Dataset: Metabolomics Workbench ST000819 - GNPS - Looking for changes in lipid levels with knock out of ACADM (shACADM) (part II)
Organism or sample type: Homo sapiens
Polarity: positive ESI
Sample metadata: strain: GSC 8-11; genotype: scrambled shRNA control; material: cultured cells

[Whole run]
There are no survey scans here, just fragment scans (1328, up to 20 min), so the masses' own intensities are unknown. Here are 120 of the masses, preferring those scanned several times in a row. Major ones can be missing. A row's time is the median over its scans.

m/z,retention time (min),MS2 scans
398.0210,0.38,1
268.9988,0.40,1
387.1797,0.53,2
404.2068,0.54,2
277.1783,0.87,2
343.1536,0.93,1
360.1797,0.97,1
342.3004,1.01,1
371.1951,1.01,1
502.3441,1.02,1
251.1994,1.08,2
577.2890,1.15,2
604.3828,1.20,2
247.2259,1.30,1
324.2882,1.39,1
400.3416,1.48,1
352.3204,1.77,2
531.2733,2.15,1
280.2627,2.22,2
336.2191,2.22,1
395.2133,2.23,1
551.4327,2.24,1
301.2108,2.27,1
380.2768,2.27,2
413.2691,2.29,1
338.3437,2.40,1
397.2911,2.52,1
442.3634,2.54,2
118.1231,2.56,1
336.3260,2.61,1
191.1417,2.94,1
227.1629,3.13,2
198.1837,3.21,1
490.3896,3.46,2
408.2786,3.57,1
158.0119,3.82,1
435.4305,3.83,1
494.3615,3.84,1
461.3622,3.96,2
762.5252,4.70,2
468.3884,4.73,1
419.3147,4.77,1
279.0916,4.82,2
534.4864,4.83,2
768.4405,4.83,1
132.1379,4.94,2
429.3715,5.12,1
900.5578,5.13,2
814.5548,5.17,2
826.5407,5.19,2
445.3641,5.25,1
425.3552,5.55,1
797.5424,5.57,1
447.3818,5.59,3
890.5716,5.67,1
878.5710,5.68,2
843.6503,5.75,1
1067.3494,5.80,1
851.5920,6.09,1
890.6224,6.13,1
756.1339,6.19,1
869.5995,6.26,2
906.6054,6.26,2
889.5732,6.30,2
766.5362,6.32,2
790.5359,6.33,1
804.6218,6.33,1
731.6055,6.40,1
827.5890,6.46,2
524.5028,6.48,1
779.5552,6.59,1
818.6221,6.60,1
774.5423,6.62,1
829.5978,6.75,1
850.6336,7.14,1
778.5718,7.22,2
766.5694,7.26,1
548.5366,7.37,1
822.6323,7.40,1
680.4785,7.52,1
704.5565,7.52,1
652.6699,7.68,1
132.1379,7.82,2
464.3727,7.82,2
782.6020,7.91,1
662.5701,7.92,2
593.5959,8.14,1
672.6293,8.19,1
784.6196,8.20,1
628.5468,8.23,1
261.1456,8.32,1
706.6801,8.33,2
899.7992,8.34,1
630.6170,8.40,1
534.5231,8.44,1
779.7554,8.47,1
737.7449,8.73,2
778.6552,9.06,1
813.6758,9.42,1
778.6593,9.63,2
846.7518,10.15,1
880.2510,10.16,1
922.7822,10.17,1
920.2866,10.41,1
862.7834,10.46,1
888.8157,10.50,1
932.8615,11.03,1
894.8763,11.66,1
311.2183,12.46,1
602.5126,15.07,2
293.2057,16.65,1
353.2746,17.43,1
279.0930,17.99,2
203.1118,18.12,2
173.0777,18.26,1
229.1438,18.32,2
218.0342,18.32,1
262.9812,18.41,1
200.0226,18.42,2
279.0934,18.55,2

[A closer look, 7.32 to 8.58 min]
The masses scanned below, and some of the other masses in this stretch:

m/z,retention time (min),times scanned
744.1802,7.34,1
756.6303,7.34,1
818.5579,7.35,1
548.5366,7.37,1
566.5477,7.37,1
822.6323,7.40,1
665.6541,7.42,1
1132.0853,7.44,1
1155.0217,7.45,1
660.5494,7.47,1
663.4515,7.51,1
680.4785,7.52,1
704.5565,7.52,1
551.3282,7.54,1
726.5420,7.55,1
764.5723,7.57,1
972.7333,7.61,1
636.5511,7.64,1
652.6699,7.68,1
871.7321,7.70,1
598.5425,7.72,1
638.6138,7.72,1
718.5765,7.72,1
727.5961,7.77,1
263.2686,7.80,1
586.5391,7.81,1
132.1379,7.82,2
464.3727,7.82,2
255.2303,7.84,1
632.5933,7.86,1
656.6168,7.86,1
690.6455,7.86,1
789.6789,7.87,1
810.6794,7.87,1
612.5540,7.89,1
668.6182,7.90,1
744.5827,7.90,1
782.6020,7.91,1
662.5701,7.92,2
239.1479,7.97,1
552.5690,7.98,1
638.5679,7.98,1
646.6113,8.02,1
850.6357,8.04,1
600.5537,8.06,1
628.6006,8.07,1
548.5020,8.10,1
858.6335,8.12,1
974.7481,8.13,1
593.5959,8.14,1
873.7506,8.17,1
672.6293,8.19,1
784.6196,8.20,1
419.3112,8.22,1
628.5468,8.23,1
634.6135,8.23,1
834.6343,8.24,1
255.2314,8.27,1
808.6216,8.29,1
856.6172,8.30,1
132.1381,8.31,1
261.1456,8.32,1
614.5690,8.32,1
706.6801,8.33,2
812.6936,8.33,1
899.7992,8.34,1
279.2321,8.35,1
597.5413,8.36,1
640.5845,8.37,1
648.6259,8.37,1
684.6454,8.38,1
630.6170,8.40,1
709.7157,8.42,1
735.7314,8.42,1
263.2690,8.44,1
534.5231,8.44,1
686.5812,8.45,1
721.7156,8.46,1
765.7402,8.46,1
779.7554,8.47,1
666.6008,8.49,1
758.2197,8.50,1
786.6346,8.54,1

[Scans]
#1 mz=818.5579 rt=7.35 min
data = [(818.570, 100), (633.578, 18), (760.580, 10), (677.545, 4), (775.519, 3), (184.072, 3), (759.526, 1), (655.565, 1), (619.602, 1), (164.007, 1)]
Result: Ion formula probably C45H82NNaO8P+. A better scan would help confirm this.
Peak formulas, by exact mass:
  818.570 C45H82NNaO8P+ (precursor)
  775.519 C43H77NaO8P+
  677.545 C43H74NaO4+

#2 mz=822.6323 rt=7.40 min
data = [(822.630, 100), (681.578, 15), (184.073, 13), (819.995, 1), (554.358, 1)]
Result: Ion C48H89NO7P+, likely [M+H]+ of C48H88NO7P; structure open.
Peak formulas, by exact mass:
  822.630 C48H89NO7P+ (precursor)
  184.073 C5H15NO4P+

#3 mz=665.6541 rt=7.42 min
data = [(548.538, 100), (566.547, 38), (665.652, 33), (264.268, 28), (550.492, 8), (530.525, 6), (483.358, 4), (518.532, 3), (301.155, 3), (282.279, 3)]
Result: Probably Cer 42:2;O2, C42H81NO3, as [M+NH4]+.
Peak formulas, by exact mass:
  665.652 C42H85N2O3+ (precursor)
  566.547 C36H72NO3+
  548.538 C36H70NO2+
  264.268 C18H34N+

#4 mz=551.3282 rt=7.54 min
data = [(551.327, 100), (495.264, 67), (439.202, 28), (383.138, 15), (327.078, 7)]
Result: Ion C34H48O4P+, likely [M+H]+ of C34H47O4P; structure open.
Candidates for C34H47O4P [M+H]+, with the chance of each:
  bis(2,4-ditert-butylphenyl) phenyl phosphate, CC(C)(C)c1ccc(OP(=O)(Oc2ccccc2)Oc2ccc(C(C)(C)C)cc2C(C)(C)C)c(C(C)(C)C)c1 (0.28)
  CC(C)(C)c1ccc(OP(=O)(Oc2ccc(C(C)(C)C)cc2)Oc2ccc(C(C)(C)C)cc2C(C)(C)C)cc1 (in silico) (0.03)
  something else (0.69)
Peak formulas, by exact mass:
  551.327 C34H48O4P+ (precursor)
  495.264 C30H40O4P+
  439.202 C26H32O4P+
  383.138 C22H24O4P+
  327.078 C18H16O4P+

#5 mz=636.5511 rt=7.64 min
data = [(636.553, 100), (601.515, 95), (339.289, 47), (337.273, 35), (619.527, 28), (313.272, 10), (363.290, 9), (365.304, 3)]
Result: The fragments point to diacylglycerol: DG 18:1_18:2, C39H70O5, [M+NH4]+. Double-bond positions are not determined.
Peak formulas, by exact mass:
  636.553 C39H74NO5+ (precursor)
  619.527 C39H71O5+
  601.515 C39H69O4+
  363.290 C23H39O3+
  339.289 C21H39O3+
  337.273 C21H37O3+
  313.272 C19H37O3+

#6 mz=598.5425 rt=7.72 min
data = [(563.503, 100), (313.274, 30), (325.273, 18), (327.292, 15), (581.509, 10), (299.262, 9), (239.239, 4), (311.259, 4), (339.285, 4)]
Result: Ion C36H72NO5+, likely [M+NH4]+ of C36H68O5; structure open. Likely class: Glycerolipids.
Peak formulas, by exact mass:
  581.509 C36H69O5+
  563.503 C36H67O4+
  325.273 C20H37O3+
  313.274 C19H37O3+

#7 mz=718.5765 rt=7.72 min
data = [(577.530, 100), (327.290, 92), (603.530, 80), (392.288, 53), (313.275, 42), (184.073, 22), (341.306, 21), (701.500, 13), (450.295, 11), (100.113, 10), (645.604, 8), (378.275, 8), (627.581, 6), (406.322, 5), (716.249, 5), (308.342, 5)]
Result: Probably PE O-35:1, C40H80NO7P, as [M+H]+.
Peak formulas, by exact mass:
  627.581 C39H80O3P+
  577.530 C34H74O4P+
  450.295 C22H45NO6P+
  378.275 C19H41NO4P+
  341.306 C21H41O3+
  327.290 C20H39O3+
  313.275 C19H37O3+
  184.073 C5H15NO4P+
  100.113 C6H14N+

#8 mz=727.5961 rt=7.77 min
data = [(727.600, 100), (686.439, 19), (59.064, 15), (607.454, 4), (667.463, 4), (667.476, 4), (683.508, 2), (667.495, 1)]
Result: Ion formula probably C45H79N2O5+. Another ion of the same compound would help confirm this.

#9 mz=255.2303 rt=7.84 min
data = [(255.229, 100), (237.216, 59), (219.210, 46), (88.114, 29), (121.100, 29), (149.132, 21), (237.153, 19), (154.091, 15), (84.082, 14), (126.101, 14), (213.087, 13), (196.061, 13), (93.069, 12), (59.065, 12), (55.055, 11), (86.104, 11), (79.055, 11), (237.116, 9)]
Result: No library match. No confident formula. Neutral losses: 2 H2O to 219.210. By mass alone: 55.055 C4H7+.

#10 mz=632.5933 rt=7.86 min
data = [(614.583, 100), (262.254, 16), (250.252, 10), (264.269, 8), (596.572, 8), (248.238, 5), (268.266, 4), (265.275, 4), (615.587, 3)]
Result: Ion C41H78NO3+, likely [M+H]+ of C41H77NO3; structure open.
Peak formulas, by exact mass:
  614.583 C41H76NO2+
  596.572 C41H74NO+
  264.269 C18H34N+
  262.254 C18H32N+
  250.252 C17H32N+
  248.238 C17H30N+

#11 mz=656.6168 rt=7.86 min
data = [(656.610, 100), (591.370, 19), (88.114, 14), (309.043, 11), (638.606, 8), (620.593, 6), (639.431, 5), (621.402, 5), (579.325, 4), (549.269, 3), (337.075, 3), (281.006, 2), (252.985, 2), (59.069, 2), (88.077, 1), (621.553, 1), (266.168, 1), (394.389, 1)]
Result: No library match. No confident formula. Neutral losses: H2O to 638.606, 2 H2O to 620.593.

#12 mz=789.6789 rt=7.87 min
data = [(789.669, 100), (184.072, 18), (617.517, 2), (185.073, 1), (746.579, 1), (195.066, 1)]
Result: sphingomyelin; SM 40:0;O2; C45H93N2O6P; [M+H]+.
Peak formulas, by exact mass:
  184.072 C5H15NO4P+

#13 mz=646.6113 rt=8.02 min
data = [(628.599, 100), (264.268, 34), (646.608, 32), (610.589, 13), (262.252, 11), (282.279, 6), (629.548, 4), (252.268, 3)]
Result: [M+H]+ of Cer 42:3;O2, C42H79NO3 (rule-based lipid annotation). Only the total of carbons and double bonds is known.
Peak formulas, by exact mass:
  646.608 C42H80NO3+ (precursor)
  628.599 C42H78NO2+
  610.589 C42H76NO+
  282.279 C18H36NO+
  264.268 C18H34N+
  262.252 C18H32N+

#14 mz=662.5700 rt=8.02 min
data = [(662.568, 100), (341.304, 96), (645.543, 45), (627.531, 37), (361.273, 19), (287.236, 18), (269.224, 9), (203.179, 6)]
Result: [M+NH4]+ of DG 18:0_20:4, C41H72O5 (rule-based lipid annotation). Double-bond positions are not determined.
Peak formulas, by exact mass:
  662.568 C41H76NO5+ (precursor)
  645.543 C41H73O5+
  627.531 C41H71O4+
  361.273 C23H37O3+
  341.304 C21H41O3+
  287.236 C20H31O+
  269.224 C20H29+
  203.179 C15H23+

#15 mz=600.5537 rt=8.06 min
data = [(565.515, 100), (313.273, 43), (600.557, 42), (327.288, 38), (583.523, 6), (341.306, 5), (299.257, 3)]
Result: DG 16:0_17:0, C36H70O5, [M+NH4]+; diacylglycerol by its class-specific fragments.
Peak formulas, by exact mass:
  600.557 C36H74NO5+ (precursor)
  565.515 C36H69O4+
  341.306 C21H41O3+
  327.288 C20H39O3+
  313.273 C19H37O3+

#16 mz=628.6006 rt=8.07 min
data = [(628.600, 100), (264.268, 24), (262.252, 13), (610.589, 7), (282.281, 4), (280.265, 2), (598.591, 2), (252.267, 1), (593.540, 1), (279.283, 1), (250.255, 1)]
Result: Appears at about the same time as scan 13, and the two masses fit one molecule, C42H79NO3, as [M+H]+ there and [M+H-H2O]+ here. So this ion is probably C42H78NO2+.
Peak formulas, by exact mass:
  628.600 C42H78NO2+ (precursor)
  610.589 C42H76NO+
  598.591 C41H76NO+
  280.265 C18H34NO+
  264.268 C18H34N+
  262.252 C18H32N+
  252.267 C17H34N+

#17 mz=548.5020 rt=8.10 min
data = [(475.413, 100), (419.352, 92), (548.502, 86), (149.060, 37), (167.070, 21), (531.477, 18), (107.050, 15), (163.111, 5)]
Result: Ion formula C35H66NO3+; adduct and structure open. Likely class: Fatty Acyls.
Peak formulas, by exact mass:
  548.502 C35H66NO3+ (precursor)
  531.477 C35H63O3+
  475.413 C31H55O3+
  419.352 C27H47O3+
  167.070 C9H11O3+
  163.111 C11H15O+
  149.060 C9H9O2+
  107.050 C7H7O+

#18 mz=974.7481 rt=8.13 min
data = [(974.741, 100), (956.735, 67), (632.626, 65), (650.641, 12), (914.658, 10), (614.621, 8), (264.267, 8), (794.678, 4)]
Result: Ion C54H104NO13+, likely [M+H]+ of C54H103NO13; structure open.
Peak formulas, by exact mass:
  974.741 C54H104NO13+ (precursor)
  956.735 C54H102NO12+
  650.641 C42H84NO3+
  614.621 C42H80NO+
  264.267 C18H34N+

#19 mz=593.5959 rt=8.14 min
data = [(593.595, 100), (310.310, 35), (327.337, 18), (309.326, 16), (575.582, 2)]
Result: Ion formula C38H77N2O2+; adduct and structure open.
Peak formulas, by exact mass:
  593.595 C38H77N2O2+ (precursor)
  327.337 C20H43N2O+
  310.310 C20H40NO+
  309.326 C20H41N2+

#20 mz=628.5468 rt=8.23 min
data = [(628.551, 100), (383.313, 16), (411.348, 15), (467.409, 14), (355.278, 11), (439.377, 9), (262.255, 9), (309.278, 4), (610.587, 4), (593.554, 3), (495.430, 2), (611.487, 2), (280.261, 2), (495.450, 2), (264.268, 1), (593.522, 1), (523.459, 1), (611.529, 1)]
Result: Level 3: TG 34:0 | C37H70O6 | [M+NH4]+.
Peak formulas, by exact mass:
  628.551 C37H74NO6+ (precursor)
  467.409 C29H55O4+
  439.377 C27H51O4+
  411.348 C25H47O4+
  383.313 C23H43O4+
  309.278 C20H37O2+
  264.268 C18H34N+

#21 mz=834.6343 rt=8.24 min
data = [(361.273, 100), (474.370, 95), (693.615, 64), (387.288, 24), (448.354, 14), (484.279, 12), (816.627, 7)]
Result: Ion C49H89NO7P+, likely [M+H]+ of C49H88NO7P; structure open.
Peak formulas, by exact mass:
  816.627 C49H87NO6P+
  484.279 C25H43NO6P+
  474.370 C26H53NO4P+
  387.288 C25H39O3+
  361.273 C23H37O3+

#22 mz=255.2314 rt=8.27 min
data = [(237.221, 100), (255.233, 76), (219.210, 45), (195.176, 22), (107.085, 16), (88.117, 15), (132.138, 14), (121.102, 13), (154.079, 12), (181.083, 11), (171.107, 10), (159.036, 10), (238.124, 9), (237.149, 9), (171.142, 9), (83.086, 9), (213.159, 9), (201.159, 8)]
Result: Ion C16H31O2+, likely [M+H]+ of C16H30O2; structure open.
Peak formulas, by exact mass:
  255.233 C16H31O2+ (precursor)
  237.221 C16H29O+
  219.210 C16H27+
  121.102 C9H13+
  107.085 C8H11+
  83.086 C6H11+

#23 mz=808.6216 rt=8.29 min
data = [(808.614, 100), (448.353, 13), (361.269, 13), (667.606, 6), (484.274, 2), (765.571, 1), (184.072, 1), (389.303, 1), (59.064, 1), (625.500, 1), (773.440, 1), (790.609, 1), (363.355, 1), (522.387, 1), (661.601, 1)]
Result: Ion formula C47H87NO7P+; adduct and structure open. Likely class: Glycerophospholipids.
Peak formulas, by exact mass:
  808.614 C47H87NO7P+ (precursor)
  790.609 C47H85NO6P+
  667.606 C45H79O3+
  448.353 C24H51NO4P+
  389.303 C25H41O3+
  184.072 C5H15NO4P+

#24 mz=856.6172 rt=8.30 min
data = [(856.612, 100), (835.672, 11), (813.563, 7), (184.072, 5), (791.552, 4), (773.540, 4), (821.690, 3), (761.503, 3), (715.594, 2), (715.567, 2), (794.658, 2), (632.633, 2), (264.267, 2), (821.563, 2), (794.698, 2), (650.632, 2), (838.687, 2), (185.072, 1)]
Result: Appears at about the same time as scan 21, and the two masses fit one molecule, C49H88NO7P, as [M+H]+ there and [M+Na]+ here. That would make the ion C49H88NNaO7P+.

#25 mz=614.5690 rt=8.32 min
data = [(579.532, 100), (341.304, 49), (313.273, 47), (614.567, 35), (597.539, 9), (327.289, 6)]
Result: DG 16:0_18:0, C37H72O5, [M+NH4]+; diacylglycerol by its class-specific fragments. The spectrum gives chain length, not branching or attachment site.
Peak formulas, by exact mass:
  614.567 C37H76NO5+ (precursor)
  579.532 C37H71O4+
  341.304 C21H41O3+
  327.289 C20H39O3+
  313.273 C19H37O3+

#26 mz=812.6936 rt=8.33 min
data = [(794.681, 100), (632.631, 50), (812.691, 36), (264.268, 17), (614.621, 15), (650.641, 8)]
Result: Ion formula C48H94NO8+; adduct and structure open.
Peak formulas, by exact mass:
  812.691 C48H94NO8+ (precursor)
  794.681 C48H92NO7+
  650.641 C42H84NO3+
  632.631 C42H82NO2+
  614.621 C42H80NO+
  264.268 C18H34N+

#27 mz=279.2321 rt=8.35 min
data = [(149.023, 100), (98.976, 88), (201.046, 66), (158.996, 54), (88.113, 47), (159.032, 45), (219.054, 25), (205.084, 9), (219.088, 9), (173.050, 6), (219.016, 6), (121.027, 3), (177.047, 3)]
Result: Ion formula probably C18H31O2+. Another ion of the same compound would help confirm this. Much of the strong signal is not assigned to this ion.

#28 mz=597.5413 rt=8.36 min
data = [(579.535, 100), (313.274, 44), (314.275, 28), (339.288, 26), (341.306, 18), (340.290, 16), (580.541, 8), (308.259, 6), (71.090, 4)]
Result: Elutes with scan 25, and the two masses fit one molecule, C37H72O5, as [M+NH4]+ there and [M+H]+ here. So this ion is probably C37H73O5+.
Peak formulas, by exact mass:
  579.535 C37H71O4+
  341.306 C21H41O3+
  339.288 C21H39O3+
  313.274 C19H37O3+

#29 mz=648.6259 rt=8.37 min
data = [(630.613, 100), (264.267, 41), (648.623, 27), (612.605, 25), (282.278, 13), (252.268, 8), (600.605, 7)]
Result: Cer 18:1;O2/24:1, C42H81NO3, [M+H]+; ceramide by its class-specific fragments.
Peak formulas, by exact mass:
  648.623 C42H82NO3+ (precursor)
  630.613 C42H80NO2+
  612.605 C42H78NO+
  600.605 C41H78NO+
  282.278 C18H36NO+
  264.267 C18H34N+
  252.268 C17H34N+

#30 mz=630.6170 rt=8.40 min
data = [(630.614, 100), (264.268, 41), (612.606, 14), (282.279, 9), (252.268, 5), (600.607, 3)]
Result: Appears at about the same time as scan 29, and together they fit one molecule, C42H81NO3, as [M+H]+ there and [M+H-H2O]+ here. That would make the ion C42H80NO2+.
Peak formulas, by exact mass:
  630.614 C42H80NO2+ (precursor)
  612.606 C42H78NO+
  600.607 C41H78NO+
  282.279 C18H36NO+
  264.268 C18H34N+
  252.268 C17H34N+

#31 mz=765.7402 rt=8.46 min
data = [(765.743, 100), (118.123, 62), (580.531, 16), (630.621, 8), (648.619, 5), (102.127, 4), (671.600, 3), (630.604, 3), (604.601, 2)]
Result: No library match. No confident formula. By mass alone: 118.123 C6H16NO+, 102.127 C6H16N+.

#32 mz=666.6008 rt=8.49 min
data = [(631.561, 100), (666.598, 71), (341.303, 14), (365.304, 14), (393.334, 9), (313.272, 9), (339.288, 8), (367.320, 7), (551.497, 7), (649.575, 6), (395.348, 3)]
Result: Ion C41H80NO5+, likely [M+NH4]+ of C41H76O5; structure open. Likely class: Glycerolipids.
Peak formulas, by exact mass:
  666.598 C41H80NO5+ (precursor)
  649.575 C41H77O5+
  631.561 C41H75O4+
  393.334 C25H45O3+
  367.320 C23H43O3+
  365.304 C23H41O3+
  341.303 C21H41O3+
  339.288 C21H39O3+
  313.272 C19H37O3+

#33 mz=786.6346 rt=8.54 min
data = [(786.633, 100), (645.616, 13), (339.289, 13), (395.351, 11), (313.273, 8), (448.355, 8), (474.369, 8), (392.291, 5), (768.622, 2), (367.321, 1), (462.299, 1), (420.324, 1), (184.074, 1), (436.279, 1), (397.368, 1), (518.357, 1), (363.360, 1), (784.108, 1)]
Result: Ion formula C45H89NO7P+; adduct and structure open.
Peak formulas, by exact mass:
  786.633 C45H89NO7P+ (precursor)
  768.622 C45H87NO6P+
  645.616 C43H81O3+
  518.357 C27H53NO6P+
  474.369 C26H53NO4P+
  462.299 C23H45NO6P+
  448.355 C24H51NO4P+
  436.279 C21H43NO6P+
  397.368 C25H49O3+
  395.351 C25H47O3+
  392.291 C20H43NO4P+
  367.321 C23H43O3+
  363.360 C25H47O+
  339.289 C21H39O3+
  313.273 C19H37O3+
  184.074 C5H15NO4P+

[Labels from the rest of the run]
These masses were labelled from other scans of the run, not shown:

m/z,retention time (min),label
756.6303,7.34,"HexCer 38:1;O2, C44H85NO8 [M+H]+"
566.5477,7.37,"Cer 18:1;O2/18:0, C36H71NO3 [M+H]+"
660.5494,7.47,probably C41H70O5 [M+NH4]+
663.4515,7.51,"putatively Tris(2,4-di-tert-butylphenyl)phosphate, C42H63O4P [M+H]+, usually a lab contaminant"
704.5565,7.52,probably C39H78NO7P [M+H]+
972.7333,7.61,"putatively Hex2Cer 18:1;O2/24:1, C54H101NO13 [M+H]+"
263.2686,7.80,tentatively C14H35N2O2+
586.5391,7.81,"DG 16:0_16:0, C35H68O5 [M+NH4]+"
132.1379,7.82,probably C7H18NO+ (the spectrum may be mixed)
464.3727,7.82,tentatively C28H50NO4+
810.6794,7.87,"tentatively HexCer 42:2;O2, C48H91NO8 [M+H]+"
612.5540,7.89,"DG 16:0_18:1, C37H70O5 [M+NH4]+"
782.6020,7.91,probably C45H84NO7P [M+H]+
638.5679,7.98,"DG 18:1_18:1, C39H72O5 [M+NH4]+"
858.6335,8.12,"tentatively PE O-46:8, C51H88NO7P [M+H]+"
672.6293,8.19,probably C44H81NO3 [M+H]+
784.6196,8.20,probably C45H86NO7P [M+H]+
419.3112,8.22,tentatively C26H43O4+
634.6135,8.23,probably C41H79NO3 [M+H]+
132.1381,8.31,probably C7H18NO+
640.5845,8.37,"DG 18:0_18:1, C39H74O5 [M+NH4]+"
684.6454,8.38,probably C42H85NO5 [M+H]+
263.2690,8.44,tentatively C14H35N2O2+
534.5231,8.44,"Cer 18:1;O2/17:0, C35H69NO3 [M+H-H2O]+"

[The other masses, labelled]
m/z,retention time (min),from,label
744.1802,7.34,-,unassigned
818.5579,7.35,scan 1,tentatively C45H82NNaO8P+
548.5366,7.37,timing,probably [M+H-H2O]+ of the molecule that gives 566.5477 (Cer 18:1;O2/18:0)
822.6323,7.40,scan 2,probably C48H88NO7P [M+H]+
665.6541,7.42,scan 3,"likely Cer 42:2;O2, C42H81NO3 [M+NH4]+"
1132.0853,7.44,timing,probably [2M+H]+ of the molecule that gives 566.5477 (Cer 18:1;O2/18:0)
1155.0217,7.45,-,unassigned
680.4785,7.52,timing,"probably [M+NH4]+ of the molecule that gives 663.4515 (putatively Tris(2,4-di-tert-butylphenyl)phosphate), usually a lab contaminant"
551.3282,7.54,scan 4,probably C34H47O4P [M+H]+
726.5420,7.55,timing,probably [M+Na]+ of the molecule that gives 704.5565 (C39H78NO7P)
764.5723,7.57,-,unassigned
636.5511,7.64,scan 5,"DG 18:1_18:2, C39H70O5 [M+NH4]+"
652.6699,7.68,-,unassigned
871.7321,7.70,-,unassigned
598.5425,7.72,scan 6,probably C36H68O5 [M+NH4]+
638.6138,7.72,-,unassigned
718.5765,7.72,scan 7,"likely PE O-35:1, C40H80NO7P [M+H]+"
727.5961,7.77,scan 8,tentatively C45H79N2O5+
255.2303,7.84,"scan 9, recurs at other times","unassigned (perhaps background, or a peak's tail)"
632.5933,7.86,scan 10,probably C41H77NO3 [M+H]+
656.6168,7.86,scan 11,unassigned
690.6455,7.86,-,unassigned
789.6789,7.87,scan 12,"SM 40:0;O2, C45H93N2O6P [M+H]+"
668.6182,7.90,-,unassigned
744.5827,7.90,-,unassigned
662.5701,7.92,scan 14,"DG 18:0_20:4, C41H72O5 [M+NH4]+"
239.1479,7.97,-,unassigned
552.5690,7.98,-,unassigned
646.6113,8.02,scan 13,"Cer 42:3;O2, C42H79NO3 [M+H]+"
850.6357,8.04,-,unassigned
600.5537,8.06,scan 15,"DG 16:0_17:0, C36H70O5 [M+NH4]+"
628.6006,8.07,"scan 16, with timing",probably [M+H-H2O]+ of the molecule that gives 646.6113 (Cer 42:3;O2)
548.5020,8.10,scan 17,C35H66NO3+
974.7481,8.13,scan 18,probably C54H103NO13 [M+H]+
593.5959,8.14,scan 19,C38H77N2O2+
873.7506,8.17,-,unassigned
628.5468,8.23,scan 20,"TG 34:0, C37H70O6 [M+NH4]+"
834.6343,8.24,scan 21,probably C49H88NO7P [M+H]+
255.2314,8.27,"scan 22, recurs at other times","probably C16H30O2 [M+H]+ (perhaps background, or a peak's tail)"
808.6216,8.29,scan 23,C47H87NO7P+
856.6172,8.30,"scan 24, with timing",probably [M+Na]+ of the molecule that gives 834.6343 (C49H88NO7P)
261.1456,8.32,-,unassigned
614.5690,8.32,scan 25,"DG 16:0_18:0, C37H72O5 [M+NH4]+"
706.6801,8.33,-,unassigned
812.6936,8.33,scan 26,C48H94NO8+
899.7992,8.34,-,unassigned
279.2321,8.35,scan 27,tentatively C18H31O2+ (the spectrum may be mixed)
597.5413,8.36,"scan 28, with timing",probably [M+H]+ of the molecule that gives 614.5690 (DG 16:0_18:0)
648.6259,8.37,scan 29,"Cer 18:1;O2/24:1, C42H81NO3 [M+H]+"
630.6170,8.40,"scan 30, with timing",probably [M+H-H2O]+ of the molecule that gives 648.6259 (Cer 18:1;O2/24:1)
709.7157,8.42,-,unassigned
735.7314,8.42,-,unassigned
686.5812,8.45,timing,probably [M+K]+ of the molecule that gives 648.6259 (Cer 18:1;O2/24:1)
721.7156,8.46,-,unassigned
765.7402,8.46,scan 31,unassigned
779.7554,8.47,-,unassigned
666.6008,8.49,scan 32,probably C41H76O5 [M+NH4]+
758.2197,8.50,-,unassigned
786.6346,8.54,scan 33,C45H89NO7P+

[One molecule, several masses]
- At 7.37 min, 3 masses probably come from one molecule, Cer 18:1;O2/18:0 (C36H71NO3): 566.5477 [M+H]+, 548.5366 [M+H-H2O]+ and 1132.0853 [2M+H]+.
- At 7.51 min, 2 masses probably come from one molecule, putatively Tris(2,4-di-tert-butylphenyl)phosphate (C42H63O4P), usually a lab contaminant: 663.4515 [M+H]+ and 680.4785 [M+NH4]+.
- At 7.52 min, 2 masses probably come from one molecule, C39H78NO7P: 704.5565 [M+H]+ and 726.5420 [M+Na]+.
- At 8.02 min, 2 masses probably come from one molecule, Cer 42:3;O2 (C42H79NO3): 646.6113 [M+H]+ and 628.6006 [M+H-H2O]+.
- At 8.24 min, 2 masses probably come from one molecule, C49H88NO7P: 834.6343 [M+H]+ and 856.6172 [M+Na]+.
- At 8.32 min, 2 masses probably come from one molecule, DG 16:0_18:0 (C37H72O5): 614.5690 [M+NH4]+ and 597.5413 [M+H]+.
- At 8.37 min, 3 masses probably come from one molecule, Cer 18:1;O2/24:1 (C42H81NO3): 648.6259 [M+H]+, 686.5812 [M+K]+ and 630.6170 [M+H-H2O]+.